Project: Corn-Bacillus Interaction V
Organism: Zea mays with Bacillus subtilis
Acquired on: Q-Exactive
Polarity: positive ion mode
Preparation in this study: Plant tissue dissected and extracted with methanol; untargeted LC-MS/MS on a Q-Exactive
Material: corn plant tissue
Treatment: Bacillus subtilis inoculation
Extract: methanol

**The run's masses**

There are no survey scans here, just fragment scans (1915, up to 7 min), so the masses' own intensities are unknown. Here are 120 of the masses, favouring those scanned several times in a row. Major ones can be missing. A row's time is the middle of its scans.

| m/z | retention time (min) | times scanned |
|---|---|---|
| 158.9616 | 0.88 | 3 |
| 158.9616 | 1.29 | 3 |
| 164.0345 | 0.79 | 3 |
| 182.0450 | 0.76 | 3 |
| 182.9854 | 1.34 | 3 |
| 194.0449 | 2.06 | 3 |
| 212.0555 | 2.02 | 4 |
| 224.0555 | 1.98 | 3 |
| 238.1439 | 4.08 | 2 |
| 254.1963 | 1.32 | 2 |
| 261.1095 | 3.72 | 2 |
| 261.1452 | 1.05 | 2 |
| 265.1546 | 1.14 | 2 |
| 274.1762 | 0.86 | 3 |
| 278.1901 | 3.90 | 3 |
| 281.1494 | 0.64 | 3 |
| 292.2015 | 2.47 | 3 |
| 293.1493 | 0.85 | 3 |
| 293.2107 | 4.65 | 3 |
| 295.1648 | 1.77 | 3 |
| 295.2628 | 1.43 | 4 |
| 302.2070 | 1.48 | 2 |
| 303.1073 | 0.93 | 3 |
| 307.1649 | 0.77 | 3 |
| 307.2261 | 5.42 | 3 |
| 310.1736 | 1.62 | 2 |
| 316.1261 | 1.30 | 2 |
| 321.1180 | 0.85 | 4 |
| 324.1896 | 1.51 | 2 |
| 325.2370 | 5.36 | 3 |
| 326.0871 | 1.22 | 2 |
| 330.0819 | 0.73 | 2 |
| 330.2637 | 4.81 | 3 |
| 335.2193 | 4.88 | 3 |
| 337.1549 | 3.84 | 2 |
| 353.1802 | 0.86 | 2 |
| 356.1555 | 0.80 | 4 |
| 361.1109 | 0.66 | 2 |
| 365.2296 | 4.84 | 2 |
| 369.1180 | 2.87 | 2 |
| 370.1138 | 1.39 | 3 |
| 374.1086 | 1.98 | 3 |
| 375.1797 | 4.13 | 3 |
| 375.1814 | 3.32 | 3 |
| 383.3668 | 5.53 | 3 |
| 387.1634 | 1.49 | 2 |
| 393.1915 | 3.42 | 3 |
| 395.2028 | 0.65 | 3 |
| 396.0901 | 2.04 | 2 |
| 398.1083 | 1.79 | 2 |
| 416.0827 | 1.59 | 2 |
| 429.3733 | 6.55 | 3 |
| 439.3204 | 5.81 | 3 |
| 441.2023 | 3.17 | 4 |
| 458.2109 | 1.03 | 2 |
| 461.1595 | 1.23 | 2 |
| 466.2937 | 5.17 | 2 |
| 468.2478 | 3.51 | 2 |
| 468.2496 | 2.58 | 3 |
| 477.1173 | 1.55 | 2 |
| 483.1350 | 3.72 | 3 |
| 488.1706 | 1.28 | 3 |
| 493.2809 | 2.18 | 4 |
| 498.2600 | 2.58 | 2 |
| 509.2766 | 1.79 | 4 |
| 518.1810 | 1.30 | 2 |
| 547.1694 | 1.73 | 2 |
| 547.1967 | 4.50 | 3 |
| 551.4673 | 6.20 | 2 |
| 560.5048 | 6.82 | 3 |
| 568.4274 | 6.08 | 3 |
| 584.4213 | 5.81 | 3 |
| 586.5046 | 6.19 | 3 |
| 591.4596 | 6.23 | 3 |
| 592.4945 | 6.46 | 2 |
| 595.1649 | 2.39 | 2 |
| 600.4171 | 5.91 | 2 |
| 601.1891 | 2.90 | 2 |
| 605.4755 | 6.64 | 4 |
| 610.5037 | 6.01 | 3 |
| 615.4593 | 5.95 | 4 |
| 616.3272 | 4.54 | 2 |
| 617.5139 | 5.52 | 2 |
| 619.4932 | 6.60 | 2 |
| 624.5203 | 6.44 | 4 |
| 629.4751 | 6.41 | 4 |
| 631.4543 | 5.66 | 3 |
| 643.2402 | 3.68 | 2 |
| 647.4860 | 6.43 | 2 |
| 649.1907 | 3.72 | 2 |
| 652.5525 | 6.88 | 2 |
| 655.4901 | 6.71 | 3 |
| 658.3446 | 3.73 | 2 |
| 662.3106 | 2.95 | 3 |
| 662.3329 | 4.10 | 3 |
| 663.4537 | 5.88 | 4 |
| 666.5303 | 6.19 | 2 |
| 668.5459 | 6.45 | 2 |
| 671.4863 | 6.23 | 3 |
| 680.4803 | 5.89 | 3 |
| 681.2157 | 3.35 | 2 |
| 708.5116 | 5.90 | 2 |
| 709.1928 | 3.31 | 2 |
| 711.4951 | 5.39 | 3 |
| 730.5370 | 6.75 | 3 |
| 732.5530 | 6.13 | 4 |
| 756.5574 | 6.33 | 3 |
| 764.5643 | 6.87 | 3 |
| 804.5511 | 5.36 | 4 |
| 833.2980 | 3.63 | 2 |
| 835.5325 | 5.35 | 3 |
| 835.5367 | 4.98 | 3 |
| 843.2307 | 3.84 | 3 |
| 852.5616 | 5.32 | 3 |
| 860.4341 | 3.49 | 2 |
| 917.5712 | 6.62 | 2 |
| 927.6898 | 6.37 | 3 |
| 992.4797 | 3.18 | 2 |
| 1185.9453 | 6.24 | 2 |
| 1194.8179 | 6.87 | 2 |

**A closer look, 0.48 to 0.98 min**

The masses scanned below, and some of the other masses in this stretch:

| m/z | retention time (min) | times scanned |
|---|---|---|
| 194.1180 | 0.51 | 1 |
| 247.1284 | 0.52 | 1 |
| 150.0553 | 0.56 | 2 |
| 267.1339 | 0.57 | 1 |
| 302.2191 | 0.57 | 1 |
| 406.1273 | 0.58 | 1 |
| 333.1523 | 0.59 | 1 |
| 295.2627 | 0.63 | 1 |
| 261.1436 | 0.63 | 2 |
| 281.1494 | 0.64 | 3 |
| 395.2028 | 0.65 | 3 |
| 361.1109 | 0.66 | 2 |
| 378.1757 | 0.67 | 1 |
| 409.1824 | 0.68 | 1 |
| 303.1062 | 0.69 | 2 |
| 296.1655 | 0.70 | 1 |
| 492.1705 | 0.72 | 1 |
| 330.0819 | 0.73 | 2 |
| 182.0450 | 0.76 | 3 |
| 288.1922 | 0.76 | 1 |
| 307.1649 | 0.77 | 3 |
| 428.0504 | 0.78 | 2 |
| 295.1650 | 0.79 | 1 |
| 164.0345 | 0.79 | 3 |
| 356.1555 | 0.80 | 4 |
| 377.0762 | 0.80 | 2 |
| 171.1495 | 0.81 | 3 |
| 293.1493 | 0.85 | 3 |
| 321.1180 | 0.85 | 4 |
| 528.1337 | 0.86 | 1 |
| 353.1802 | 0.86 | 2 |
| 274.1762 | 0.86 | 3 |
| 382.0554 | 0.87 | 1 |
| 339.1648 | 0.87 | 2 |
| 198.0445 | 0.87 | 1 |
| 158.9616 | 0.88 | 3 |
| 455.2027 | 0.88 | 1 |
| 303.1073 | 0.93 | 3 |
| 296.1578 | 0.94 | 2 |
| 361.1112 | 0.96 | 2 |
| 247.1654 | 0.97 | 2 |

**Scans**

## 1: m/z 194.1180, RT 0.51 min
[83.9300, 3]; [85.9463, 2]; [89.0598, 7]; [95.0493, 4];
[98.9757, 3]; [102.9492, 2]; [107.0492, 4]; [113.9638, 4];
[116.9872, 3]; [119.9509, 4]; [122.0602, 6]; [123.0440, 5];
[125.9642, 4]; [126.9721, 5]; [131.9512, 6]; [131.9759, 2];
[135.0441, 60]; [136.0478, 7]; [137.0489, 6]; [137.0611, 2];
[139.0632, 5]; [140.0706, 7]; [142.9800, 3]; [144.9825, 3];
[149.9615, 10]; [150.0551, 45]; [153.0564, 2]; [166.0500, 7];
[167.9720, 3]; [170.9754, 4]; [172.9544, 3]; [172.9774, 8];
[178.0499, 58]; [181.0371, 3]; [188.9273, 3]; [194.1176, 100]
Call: The ion is C11H16NO2+. Estimated probability 0.98.
Peak assignments: 95.0493: C6H7O+ | 107.0492: C7H7O+ | 122.0602: C7H8NO+ | 123.0440: C7H7O2+ | 135.0441: C8H7O2+ | 140.0706: C7H10NO2+ | 150.0551: C8H8NO2+ | 194.1176: C11H16NO2+ precursor

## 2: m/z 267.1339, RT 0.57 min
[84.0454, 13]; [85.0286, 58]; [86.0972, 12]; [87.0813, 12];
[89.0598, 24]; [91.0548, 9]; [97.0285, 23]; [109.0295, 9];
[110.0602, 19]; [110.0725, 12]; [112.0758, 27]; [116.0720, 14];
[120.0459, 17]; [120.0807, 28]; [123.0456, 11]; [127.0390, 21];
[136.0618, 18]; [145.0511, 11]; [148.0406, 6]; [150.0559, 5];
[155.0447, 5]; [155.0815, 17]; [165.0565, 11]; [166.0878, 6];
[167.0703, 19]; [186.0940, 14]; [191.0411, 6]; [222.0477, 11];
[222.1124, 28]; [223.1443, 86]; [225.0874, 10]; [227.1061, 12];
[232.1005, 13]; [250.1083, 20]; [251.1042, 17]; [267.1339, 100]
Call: Formula only (level 4): C13H18N2O4, [M+H]+.
Peak assignments: 84.0454: C4H6NO+ | 85.0286: C4H5O2+ | 86.0972: C5H12N+ | 87.0813: C5H11O+ | 89.0598: C4H9O2+ | 91.0548: C7H7+ | 97.0285: C5H5O2+ | 109.0295: C6H5O2+ | 110.0602: C6H8NO+ | 112.0758: C6H10NO+ | 120.0807: C8H10N+ | 127.0390: C6H7O3+ | 145.0511: C9H7NO+• | 150.0559: C8H8NO2+ | 155.0447: C6H7N2O3+ | 155.0815: C7H11N2O2+ | 165.0565: C12H7N+• | 167.0703: C9H11O3+ | 222.1124: C12H16NO3+ | 223.1443: C12H19N2O2+ | 225.0874: C10H13N2O4+ | 250.1083: C13H16NO4+ | 251.1042: C12H15N2O4+ | 267.1339: C13H19N2O4+ precursor

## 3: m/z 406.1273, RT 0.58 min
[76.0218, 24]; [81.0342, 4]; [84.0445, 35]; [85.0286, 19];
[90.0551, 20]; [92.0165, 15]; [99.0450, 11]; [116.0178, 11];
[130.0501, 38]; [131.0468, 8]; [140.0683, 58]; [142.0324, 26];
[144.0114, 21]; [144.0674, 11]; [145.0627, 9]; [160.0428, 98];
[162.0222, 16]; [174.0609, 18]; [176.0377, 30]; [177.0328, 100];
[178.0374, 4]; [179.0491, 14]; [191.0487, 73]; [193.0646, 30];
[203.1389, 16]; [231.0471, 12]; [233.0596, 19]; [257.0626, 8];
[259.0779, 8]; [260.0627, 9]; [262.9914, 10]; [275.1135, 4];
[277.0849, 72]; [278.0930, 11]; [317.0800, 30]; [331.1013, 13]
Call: Tentative formulas, best first: C15H24N3O8S+, score 0.19. Precursor loses C5H7NO3 to 277.0849. Low-mass fragments fit 130.0501 C5H8NO3+, 99.0450 C5H7O2+, 90.0551 C3H8NO2+, 85.0286 C4H5O2+, 84.0445 C4H6NO+. Often a marker: 84.0445 (glutamate or glutamine fragment); isomers are possible.

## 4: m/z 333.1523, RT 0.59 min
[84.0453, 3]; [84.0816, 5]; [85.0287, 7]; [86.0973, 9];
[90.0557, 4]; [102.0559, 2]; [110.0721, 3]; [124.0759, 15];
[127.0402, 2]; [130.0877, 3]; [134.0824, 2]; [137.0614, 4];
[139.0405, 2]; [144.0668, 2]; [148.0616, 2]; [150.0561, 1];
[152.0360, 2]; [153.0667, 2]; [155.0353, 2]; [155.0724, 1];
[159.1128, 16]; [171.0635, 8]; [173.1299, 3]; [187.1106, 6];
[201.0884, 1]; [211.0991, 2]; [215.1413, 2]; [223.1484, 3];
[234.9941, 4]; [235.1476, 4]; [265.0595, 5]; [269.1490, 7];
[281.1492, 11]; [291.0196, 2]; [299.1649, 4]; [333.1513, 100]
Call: Precursor loses H2S to 299.1649. Low-mass fragments fit 102.0559 C4H8NO2+, 90.0557 C3H8NO2+, 86.0973 C5H12N+, 85.0287 C4H5O2+, 84.0816 C5H10N+, 84.0453 C4H6NO+. Often a marker: 86.0973 (leucine or isoleucine immonium), 84.0816 (lysine or pipecolate immonium), 84.0453 (glutamate or glutamine fragment); isomers are possible.

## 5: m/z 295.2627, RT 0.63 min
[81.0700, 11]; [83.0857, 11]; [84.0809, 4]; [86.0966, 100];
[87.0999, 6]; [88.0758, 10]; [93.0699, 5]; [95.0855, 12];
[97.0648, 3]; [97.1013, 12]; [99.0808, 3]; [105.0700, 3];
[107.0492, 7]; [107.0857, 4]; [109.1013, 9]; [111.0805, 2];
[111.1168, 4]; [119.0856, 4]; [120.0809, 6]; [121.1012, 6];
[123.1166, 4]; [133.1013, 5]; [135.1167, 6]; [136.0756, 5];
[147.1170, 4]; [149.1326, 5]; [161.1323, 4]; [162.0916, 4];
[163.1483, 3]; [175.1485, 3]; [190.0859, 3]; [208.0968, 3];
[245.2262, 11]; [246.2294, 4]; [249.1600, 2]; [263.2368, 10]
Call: Precursor loses CH4O to 263.2368. Low-mass fragments fit 149.1326 C11H17+, 135.1167 C10H15+, 121.1012 C9H13+, 109.1013 C8H13+, 97.1013 C7H13+, 95.0855 C7H11+, 93.0699 C7H9+, 88.0758 C4H10NO+, 86.0966 C5H12N+, 83.0857 C6H11+, 81.0700 C6H9+. Often a marker: 86.0966 (leucine or isoleucine immonium); isomers are possible.

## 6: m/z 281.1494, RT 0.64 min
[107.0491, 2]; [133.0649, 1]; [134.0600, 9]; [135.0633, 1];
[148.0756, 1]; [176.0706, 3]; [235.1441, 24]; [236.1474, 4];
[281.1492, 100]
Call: Tentative composition C14H21N2O4+. Estimated probability 0.90. Likely class: Carboxylic acids and derivatives.
Peak assignments: 107.0491: C7H7O+ | 133.0649: C9H9O+ | 134.0600: C8H8NO+ | 148.0756: C9H10NO+ | 176.0706: C10H10NO2+ | 235.1441: C13H19N2O2+ | 281.1492: C14H21N2O4+ precursor

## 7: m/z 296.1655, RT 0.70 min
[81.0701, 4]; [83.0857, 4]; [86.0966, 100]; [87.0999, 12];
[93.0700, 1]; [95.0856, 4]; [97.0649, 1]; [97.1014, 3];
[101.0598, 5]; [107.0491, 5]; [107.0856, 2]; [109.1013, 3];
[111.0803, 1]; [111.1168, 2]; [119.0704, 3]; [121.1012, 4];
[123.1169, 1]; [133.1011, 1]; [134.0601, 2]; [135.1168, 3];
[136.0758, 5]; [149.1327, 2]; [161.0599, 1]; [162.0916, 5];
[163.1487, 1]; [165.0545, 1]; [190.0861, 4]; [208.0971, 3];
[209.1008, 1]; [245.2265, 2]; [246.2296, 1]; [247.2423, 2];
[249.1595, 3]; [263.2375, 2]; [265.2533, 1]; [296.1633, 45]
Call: Tentative formulas, best first: C19H22NO2+, score 0.23. Low-mass fragments fit 86.0966 C5H12N+. Often a marker: 86.0966 (leucine or isoleucine immonium); isomers are possible.

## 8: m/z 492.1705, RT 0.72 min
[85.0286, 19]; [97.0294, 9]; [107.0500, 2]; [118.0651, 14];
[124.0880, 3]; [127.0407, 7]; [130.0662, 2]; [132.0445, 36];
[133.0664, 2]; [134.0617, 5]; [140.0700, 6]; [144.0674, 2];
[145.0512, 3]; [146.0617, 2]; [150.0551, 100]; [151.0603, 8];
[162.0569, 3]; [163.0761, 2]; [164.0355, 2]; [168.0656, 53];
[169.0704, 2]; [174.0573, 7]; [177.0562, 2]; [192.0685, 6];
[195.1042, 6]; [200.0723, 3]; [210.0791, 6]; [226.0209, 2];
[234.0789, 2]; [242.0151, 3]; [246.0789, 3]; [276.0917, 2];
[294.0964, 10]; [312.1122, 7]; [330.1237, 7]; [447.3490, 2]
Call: C20H30NO13+; most likely C20H29NO13 as [M+H]+. No structure assigned. Estimated probability 0.94.
Peak assignments: 85.0286: C4H5O2+ | 97.0294: C5H5O2+ | 118.0651: C8H8N+ | 132.0445: C8H6NO+ | 140.0700: C7H10NO2+ | 150.0551: C8H8NO2+ | 168.0656: C8H10NO3+ | 294.0964: C14H16NO6+

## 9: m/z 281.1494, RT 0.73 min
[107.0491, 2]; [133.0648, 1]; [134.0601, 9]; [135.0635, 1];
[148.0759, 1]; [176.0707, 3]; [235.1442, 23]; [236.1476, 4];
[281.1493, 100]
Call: Tentative composition C14H21N2O4+. Estimated probability 0.90. Likely class: Carboxylic acids and derivatives.
Peak assignments: 107.0491: C7H7O+ | 133.0648: C9H9O+ | 134.0601: C8H8NO+ | 148.0759: C9H10NO+ | 176.0707: C10H10NO2+ | 235.1442: C13H19N2O2+ | 281.1493: C14H21N2O4+ precursor
Chance of each structure for C14H20N2O4 [M+H]+: 17% CCC(C)C(N=Cc1c(CO)cnc(C)c1O)C(=O)O | 3% Val-Tyr, CC(C)C(N)C(=O)NC(Cc1ccc(O)cc1)C(=O)O | 80% other

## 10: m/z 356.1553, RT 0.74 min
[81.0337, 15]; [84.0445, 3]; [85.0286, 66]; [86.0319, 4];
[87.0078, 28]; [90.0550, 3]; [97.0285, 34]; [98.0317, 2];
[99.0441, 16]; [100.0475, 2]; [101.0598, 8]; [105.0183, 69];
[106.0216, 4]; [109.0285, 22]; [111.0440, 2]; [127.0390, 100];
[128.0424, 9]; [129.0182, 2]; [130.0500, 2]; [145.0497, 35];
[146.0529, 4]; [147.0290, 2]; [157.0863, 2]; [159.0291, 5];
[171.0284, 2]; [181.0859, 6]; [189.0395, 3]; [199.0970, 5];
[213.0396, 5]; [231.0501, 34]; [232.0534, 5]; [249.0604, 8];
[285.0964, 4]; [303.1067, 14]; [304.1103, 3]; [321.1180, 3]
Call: C13H26NO10+; most likely C13H22O10 as [M+NH4]+. No structure assigned. Estimated probability 0.99.
Peak assignments: 81.0337: C5H5O+ | 85.0286: C4H5O2+ | 87.0078: C3H3O3+ | 97.0285: C5H5O2+ | 99.0441: C5H7O2+ | 101.0598: C5H9O2+ | 105.0183: C3H5O4+ | 109.0285: C6H5O2+ | 127.0390: C6H7O3+ | 145.0497: C6H9O4+ | 159.0291: C6H7O5+ | 181.0859: C10H13O3+ | 199.0970: C10H15O4+ | 285.0964: C13H17O7+ | 303.1067: C13H19O8+

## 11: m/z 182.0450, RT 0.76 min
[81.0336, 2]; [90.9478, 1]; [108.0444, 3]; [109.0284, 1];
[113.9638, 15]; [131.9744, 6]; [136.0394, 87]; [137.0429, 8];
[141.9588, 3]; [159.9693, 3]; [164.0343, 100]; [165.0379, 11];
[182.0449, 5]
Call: The ion is C8H8NO4+. Estimated probability 1.00.
Peak assignments: 136.0394: C7H6NO2+ | 164.0343: C8H6NO3+ | 182.0449: C8H8NO4+ precursor

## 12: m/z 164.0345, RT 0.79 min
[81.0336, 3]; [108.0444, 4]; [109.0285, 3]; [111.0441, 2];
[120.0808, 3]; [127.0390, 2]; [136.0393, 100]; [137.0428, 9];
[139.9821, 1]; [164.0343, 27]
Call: The ion is C8H6NO3+. Estimated probability 0.99.
Peak assignments: 136.0393: C7H6NO2+ | 164.0343: C8H6NO3+ precursor
Chance of each structure for C8H5NO3 [M+H]+: 24% 6-hydroxy-1,3-benzoxazole-2-carbaldehyde, O=Cc1nc2ccc(O)cc2o1 | 12% 5-hydroxy-1,3-benzoxazole-2-carbaldehyde, O=Cc1nc2cc(O)ccc2o1 | 64% other

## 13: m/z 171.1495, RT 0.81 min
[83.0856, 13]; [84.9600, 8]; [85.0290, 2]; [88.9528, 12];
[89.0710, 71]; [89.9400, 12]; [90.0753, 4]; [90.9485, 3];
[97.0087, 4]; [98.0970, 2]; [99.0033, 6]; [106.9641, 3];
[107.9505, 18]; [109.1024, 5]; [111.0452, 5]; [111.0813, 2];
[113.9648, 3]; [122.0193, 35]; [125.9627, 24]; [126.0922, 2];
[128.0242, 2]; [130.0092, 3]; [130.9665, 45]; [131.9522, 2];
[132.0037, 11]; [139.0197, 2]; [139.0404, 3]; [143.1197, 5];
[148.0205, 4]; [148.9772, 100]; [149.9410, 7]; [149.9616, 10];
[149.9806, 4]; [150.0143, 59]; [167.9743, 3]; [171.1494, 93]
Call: Tentative composition C9H19N2O+. A better scan would help confirm this. Some main peaks are unassigned, so the spectrum may be mixed.

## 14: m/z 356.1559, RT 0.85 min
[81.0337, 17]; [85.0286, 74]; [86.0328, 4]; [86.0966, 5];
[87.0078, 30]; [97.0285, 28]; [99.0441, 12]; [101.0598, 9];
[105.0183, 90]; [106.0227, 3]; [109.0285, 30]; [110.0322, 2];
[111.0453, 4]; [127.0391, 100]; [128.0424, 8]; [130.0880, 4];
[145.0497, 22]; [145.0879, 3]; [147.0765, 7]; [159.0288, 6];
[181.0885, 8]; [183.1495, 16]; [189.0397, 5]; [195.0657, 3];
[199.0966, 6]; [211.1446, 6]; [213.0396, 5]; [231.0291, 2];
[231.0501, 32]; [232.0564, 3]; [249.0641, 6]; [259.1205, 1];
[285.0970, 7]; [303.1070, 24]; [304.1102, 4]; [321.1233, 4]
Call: C13H26NO10+; most likely C13H22O10 as [M+NH4]+. No structure assigned. Estimated probability 0.99.
Peak assignments: 81.0337: C5H5O+ | 85.0286: C4H5O2+ | 87.0078: C3H3O3+ | 97.0285: C5H5O2+ | 99.0441: C5H7O2+ | 101.0598: C5H9O2+ | 105.0183: C3H5O4+ | 109.0285: C6H5O2+ | 127.0391: C6H7O3+ | 145.0497: C6H9O4+ | 159.0288: C6H7O5+ | 189.0397: C7H9O6+ | 199.0966: C10H15O4+ | 285.0970: C13H17O7+ | 303.1070: C13H19O8+

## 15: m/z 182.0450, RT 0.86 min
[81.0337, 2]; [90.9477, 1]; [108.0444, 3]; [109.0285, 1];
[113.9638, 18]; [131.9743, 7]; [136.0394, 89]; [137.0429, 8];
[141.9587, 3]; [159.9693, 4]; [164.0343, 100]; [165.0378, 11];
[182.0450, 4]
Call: The ion is C8H8NO4+. Estimated probability 1.00.
Peak assignments: 136.0394: C7H6NO2+ | 164.0343: C8H6NO3+ | 182.0450: C8H8NO4+ precursor

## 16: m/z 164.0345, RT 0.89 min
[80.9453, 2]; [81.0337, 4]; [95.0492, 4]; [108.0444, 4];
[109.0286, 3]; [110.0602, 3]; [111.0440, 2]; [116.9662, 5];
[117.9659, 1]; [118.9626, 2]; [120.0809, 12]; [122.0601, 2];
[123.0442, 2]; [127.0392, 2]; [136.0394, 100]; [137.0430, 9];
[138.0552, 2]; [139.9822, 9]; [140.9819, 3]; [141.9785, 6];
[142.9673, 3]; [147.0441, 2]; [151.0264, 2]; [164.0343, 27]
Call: The ion is C8H6NO3+. Estimated probability 0.99.
Peak assignments: 136.0394: C7H6NO2+ | 164.0343: C8H6NO3+ precursor
Chance of each structure for C8H5NO3 [M+H]+: 24% 6-hydroxy-1,3-benzoxazole-2-carbaldehyde, O=Cc1nc2ccc(O)cc2o1 | 12% 5-hydroxy-1,3-benzoxazole-2-carbaldehyde, O=Cc1nc2cc(O)ccc2o1 | 64% other

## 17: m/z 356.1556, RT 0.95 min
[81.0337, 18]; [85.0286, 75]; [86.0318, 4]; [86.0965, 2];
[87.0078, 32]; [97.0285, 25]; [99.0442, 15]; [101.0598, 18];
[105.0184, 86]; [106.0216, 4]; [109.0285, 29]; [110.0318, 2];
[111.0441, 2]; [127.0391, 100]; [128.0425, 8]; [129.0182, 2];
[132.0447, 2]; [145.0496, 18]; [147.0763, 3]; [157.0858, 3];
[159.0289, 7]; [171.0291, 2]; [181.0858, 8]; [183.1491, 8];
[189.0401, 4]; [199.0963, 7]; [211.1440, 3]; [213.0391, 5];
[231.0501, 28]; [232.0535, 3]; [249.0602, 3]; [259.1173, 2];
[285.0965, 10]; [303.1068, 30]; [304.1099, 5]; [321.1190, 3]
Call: C13H26NO10+; most likely C13H22O10 as [M+NH4]+. No structure assigned. Estimated probability 0.99.
Peak assignments: 81.0337: C5H5O+ | 85.0286: C4H5O2+ | 87.0078: C3H3O3+ | 97.0285: C5H5O2+ | 99.0442: C5H7O2+ | 101.0598: C5H9O2+ | 105.0184: C3H5O4+ | 109.0285: C6H5O2+ | 127.0391: C6H7O3+ | 145.0496: C6H9O4+ | 159.0289: C6H7O5+ | 181.0858: C10H13O3+ | 199.0963: C10H15O4+ | 285.0965: C13H17O7+ | 303.1068: C13H19O8+

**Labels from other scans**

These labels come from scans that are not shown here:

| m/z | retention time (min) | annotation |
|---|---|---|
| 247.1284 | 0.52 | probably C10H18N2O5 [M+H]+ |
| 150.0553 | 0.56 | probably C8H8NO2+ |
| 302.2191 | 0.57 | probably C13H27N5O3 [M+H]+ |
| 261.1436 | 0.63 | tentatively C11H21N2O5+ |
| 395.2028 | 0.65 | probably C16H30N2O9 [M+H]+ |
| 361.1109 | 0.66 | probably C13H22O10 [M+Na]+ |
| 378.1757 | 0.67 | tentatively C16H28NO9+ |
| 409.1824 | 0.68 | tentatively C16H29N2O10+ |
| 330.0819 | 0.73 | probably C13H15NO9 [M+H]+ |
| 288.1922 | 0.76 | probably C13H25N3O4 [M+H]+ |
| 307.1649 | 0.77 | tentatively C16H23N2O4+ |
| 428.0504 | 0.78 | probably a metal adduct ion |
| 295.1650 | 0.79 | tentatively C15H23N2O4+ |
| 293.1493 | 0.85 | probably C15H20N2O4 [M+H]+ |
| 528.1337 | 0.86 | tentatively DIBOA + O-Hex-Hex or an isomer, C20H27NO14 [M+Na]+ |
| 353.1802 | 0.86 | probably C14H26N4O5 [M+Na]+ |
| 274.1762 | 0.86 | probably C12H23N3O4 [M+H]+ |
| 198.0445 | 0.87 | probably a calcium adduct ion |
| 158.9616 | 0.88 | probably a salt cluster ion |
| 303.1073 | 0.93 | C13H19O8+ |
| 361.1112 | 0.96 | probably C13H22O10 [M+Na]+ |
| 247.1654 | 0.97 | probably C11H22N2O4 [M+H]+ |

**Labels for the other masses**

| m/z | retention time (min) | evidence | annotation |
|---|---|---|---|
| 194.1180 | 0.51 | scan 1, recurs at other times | C11H16NO2+ (perhaps background, or a peak's tail) |
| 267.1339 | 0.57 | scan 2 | probably C13H18N2O4 [M+H]+ |
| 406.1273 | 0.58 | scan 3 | unassigned |
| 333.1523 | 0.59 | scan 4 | unassigned |
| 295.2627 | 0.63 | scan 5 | unassigned |
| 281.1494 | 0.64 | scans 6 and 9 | tentatively C14H21N2O4+ |
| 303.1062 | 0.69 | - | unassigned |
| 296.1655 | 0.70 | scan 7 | unassigned |
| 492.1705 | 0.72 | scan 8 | probably C20H29NO13 [M+H]+ |
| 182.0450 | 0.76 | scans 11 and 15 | C8H8NO4+ |
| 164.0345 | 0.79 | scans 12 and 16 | C8H6NO3+ |
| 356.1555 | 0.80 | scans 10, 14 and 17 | probably C13H22O10 [M+NH4]+ |
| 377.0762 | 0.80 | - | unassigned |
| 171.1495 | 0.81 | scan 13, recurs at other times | tentatively C9H19N2O+ (the spectrum may be mixed) (perhaps background, or a peak's tail) |
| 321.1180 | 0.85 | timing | probably [M+H-H2O]+ of the molecule that gives 356.1555 (C13H22O10) |
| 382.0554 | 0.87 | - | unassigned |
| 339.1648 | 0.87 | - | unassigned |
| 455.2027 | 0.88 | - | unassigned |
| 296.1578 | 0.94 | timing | probably [M+Na]+ of the molecule that gives 274.1762 (C12H23N3O4) |

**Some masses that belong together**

- At 0.80 min, 2 masses probably come from one molecule, C13H22O10: 356.1555 [M+NH4]+ and 321.1180 [M+H-H2O]+.
- At 0.86 min, 2 masses probably come from one molecule, C12H23N3O4: 274.1762 [M+H]+ and 296.1578 [M+Na]+.